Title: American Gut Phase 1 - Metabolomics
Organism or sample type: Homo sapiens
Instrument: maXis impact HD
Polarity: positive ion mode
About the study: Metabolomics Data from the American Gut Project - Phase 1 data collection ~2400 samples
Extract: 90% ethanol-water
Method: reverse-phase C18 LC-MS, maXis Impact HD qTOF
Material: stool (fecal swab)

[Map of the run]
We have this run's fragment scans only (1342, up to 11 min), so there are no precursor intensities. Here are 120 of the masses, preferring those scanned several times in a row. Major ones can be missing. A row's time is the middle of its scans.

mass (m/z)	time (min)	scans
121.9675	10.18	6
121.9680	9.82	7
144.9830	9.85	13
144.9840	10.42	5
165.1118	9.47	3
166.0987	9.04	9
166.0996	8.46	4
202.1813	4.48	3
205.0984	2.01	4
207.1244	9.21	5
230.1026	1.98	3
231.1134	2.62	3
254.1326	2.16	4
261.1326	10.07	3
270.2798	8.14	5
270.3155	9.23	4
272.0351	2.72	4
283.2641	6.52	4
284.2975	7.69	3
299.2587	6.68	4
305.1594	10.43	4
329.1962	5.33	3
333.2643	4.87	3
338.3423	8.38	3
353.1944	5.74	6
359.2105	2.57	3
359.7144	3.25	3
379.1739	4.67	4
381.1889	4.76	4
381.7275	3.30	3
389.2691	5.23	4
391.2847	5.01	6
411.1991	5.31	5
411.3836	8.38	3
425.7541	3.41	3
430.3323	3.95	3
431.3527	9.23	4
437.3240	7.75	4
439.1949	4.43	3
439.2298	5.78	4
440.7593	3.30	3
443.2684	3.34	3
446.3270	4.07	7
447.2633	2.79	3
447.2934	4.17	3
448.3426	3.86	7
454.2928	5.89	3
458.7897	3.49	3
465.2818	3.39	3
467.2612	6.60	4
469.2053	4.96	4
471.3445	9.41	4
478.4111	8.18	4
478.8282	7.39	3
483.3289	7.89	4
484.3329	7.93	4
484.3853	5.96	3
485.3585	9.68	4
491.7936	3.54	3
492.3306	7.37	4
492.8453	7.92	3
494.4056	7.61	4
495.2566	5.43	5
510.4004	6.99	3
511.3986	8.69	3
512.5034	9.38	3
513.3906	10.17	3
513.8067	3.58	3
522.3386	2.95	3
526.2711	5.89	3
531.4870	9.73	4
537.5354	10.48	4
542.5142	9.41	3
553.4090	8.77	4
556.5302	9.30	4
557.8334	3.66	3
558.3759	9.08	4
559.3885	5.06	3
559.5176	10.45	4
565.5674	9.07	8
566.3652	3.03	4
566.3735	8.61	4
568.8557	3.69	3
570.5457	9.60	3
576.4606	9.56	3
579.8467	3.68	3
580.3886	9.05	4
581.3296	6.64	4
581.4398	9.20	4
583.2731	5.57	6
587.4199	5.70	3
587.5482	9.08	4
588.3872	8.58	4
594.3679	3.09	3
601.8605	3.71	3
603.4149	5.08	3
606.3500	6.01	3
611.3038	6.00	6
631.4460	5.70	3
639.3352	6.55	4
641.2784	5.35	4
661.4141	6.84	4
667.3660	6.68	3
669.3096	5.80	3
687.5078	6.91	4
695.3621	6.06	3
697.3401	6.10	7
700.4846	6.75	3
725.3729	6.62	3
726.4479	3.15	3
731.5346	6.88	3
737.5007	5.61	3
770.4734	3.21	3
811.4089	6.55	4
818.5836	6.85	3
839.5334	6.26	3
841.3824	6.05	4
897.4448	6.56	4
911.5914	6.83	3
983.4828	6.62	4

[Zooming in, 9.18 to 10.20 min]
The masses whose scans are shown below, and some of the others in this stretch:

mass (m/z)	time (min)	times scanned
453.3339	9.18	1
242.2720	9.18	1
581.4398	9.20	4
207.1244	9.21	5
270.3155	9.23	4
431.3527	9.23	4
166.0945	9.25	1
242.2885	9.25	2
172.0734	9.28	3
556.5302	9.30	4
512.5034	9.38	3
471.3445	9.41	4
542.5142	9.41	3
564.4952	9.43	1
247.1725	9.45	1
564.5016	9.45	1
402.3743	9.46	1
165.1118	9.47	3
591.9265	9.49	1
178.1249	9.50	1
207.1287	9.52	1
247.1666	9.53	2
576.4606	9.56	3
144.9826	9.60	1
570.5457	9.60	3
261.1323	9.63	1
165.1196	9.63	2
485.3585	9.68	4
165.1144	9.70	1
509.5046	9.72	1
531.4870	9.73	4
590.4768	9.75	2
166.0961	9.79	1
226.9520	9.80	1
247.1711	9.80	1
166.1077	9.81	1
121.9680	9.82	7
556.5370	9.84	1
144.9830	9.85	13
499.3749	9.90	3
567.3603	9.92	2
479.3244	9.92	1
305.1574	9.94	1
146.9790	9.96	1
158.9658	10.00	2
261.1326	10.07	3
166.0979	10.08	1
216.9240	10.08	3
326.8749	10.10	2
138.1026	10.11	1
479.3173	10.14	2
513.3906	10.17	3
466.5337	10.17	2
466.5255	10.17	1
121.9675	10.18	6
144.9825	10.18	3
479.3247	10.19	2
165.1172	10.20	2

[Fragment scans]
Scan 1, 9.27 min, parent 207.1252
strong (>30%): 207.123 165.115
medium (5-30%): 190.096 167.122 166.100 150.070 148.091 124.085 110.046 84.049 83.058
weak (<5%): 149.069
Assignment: Ion formula C10H15N4O+; adduct and structure open. This scan alone may not settle the call.

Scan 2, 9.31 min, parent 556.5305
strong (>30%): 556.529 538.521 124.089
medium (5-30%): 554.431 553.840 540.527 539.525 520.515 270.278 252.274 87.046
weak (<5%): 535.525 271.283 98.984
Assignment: Likely formula C34H69NO4 ([M+H]+, ion C34H70NO4+). Class: Sphingolipids.
Fragment ions:
  270.278 C17H36NO+
  538.521 C34H68NO3+
  556.529 precursor

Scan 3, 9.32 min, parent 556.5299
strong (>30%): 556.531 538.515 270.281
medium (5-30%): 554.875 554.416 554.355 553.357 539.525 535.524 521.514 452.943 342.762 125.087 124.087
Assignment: Tentative composition C34H70NO4+.

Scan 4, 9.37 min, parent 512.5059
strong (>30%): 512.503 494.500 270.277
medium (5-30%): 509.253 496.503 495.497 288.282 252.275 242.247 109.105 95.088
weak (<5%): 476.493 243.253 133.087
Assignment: Ion formula C32H66NO3+; adduct and structure open. This scan alone may not settle the call.

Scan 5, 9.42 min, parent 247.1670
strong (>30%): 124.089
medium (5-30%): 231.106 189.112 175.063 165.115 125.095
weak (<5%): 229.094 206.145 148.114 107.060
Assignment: Tentative composition C12H19N6+. This scan alone may not settle the call. Some main peaks are unassigned, so the spectrum may be mixed.

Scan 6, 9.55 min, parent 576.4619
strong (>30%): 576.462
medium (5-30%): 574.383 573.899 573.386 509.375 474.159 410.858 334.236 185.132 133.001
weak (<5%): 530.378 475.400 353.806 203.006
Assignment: Tentative composition C33H63NNaO5+. This ion alone may not settle the call.

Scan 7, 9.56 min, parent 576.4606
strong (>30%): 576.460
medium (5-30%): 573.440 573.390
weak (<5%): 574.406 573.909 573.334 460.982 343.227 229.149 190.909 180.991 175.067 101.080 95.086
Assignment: Tentative composition C33H63NNaO5+. This ion alone may not settle the call.

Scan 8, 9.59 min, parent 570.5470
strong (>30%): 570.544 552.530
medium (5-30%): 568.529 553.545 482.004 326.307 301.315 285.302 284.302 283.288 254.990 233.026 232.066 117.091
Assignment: Tentative composition C35H72NO4+.

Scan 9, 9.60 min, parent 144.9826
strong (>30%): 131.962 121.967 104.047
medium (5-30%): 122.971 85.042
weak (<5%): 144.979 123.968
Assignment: Tentative composition C5H2N2NaS+. This scan alone may not settle the call. Some main peaks are unassigned, so the spectrum may be mixed.

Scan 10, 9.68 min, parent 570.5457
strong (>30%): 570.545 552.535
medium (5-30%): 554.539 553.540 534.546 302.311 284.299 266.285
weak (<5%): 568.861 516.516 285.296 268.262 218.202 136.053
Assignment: Likely formula C35H71NO4 ([M+H]+, ion C35H72NO4+). Class: Sphingolipids.
Fragment ions:
  266.285 C18H36N+
  268.262 C17H34NO+
  552.535 C35H70NO3+
  570.545 precursor

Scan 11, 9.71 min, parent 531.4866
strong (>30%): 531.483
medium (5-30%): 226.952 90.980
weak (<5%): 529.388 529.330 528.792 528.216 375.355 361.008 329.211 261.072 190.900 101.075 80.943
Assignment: Tentative composition C32H64N2NaO2+. This ion alone may not settle the call.

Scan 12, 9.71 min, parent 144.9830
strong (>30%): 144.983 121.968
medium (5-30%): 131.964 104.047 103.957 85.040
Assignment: Tentative composition C5H2N2NaS+. This scan alone may not settle the call. Some main peaks are unassigned, so the spectrum may be mixed.

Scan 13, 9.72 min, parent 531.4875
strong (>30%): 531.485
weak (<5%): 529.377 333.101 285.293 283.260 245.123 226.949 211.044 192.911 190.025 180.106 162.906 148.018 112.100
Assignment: Tentative composition C32H64N2NaO2+. This ion alone may not settle the call.

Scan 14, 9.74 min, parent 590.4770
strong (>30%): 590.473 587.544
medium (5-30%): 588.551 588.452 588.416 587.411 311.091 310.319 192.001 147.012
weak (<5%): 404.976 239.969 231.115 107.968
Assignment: Tentative composition C34H65NNaO5+. This ion alone may not settle the call.

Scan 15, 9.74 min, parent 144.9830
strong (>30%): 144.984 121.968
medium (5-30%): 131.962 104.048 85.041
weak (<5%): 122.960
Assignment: Likely inorganic or metal-containing ion.

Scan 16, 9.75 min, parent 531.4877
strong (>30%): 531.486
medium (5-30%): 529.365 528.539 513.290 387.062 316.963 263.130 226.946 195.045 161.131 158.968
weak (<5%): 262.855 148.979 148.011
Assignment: Tentative composition C32H64N2NaO2+. This ion alone may not settle the call.

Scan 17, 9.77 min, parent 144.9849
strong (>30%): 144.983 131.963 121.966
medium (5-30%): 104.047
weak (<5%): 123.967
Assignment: Likely inorganic or metal-containing ion. This scan alone may not settle the call.

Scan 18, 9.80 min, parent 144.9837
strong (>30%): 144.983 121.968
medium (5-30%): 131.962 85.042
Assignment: Tentative composition C5H2N2NaS+. This scan alone may not settle the call. Some main peaks are unassigned, so the spectrum may be mixed.

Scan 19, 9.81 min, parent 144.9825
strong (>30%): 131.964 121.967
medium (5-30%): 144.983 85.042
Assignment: Likely inorganic or metal-containing ion.

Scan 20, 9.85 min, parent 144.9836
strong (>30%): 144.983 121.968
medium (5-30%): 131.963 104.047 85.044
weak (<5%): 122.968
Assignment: Tentative composition C5H2N2NaS+. This scan alone may not settle the call. Some main peaks are unassigned, so the spectrum may be mixed.

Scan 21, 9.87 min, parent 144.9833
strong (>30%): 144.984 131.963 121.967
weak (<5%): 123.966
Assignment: Likely inorganic or metal-containing ion.

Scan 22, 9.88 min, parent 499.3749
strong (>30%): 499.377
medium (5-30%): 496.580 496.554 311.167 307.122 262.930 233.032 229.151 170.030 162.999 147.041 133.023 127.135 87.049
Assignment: Tentative composition C30H52NaO4+.

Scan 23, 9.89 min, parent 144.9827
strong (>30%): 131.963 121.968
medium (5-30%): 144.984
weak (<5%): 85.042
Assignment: Likely inorganic or metal-containing ion.

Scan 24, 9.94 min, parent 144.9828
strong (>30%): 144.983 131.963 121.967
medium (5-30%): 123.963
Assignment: Likely inorganic or metal-containing ion.

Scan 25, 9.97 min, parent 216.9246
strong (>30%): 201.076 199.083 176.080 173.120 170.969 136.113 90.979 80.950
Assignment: Likely salt cluster ion: C2O2ClF3Na3+. This scan alone may not settle the call.

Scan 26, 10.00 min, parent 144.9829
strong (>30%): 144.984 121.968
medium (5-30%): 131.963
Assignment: Likely inorganic or metal-containing ion.

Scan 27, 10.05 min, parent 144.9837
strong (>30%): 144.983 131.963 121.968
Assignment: Tentative composition C5H2N2NaS+. This scan alone may not settle the call. Some main peaks are unassigned, so the spectrum may be mixed.

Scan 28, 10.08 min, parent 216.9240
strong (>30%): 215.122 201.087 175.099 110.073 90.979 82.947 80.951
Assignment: Likely inorganic or metal-containing ion.

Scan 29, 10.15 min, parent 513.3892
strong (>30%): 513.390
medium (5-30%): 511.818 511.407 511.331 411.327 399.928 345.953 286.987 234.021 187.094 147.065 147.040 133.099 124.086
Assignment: Fragments with one fitting formula: 124.086 C6H10N3+.

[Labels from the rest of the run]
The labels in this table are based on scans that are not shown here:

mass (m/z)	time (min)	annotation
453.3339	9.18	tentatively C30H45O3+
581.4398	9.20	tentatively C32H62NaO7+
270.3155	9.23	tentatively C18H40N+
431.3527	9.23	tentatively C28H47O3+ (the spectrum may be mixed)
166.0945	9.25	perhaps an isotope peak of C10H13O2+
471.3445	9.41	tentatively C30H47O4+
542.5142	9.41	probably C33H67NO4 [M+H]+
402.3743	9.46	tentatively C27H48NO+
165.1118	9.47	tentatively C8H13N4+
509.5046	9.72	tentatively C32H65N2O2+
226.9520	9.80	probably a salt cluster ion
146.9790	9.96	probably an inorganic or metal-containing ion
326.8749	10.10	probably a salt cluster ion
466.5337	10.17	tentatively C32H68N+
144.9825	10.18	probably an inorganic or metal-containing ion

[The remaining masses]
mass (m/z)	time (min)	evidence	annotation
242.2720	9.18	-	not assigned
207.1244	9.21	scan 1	probably C10H15N4O+
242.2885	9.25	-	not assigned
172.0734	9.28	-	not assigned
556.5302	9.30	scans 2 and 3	probably C34H69NO4 [M+H]+
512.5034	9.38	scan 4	probably C32H66NO3+
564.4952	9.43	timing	probably [M+Na]+ of the molecule that gives 542.5142 (C33H67NO4)
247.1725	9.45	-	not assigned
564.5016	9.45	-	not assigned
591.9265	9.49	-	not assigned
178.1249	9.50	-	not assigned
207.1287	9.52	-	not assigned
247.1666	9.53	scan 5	tentatively C12H19N6+ (the spectrum may be mixed)
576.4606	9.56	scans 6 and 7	tentatively C33H63NNaO5+
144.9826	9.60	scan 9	tentatively C5H2N2NaS+ (the spectrum may be mixed)
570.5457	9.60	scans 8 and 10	probably C35H71NO4 [M+H]+
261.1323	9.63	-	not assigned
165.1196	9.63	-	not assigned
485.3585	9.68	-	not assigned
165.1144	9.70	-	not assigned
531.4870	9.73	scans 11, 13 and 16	tentatively C32H64N2NaO2+
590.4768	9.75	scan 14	tentatively C34H65NNaO5+
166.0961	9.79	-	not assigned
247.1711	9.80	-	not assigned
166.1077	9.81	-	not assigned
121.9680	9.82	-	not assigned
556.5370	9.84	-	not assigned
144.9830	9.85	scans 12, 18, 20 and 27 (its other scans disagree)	tentatively C5H2N2NaS+ (the spectrum may be mixed)
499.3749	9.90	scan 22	tentatively C30H52NaO4+
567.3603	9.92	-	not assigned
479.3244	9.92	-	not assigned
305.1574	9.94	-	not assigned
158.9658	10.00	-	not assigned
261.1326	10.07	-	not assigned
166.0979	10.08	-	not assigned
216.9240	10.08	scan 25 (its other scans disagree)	probably a salt cluster ion
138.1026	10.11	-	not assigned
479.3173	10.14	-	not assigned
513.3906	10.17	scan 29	not assigned
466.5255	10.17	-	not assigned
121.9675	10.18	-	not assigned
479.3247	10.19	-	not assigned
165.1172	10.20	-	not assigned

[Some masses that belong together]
- At 9.41 min, 2 masses probably come from one molecule, C33H67NO4: 542.5142 [M+H]+ and 564.4952 [M+Na]+.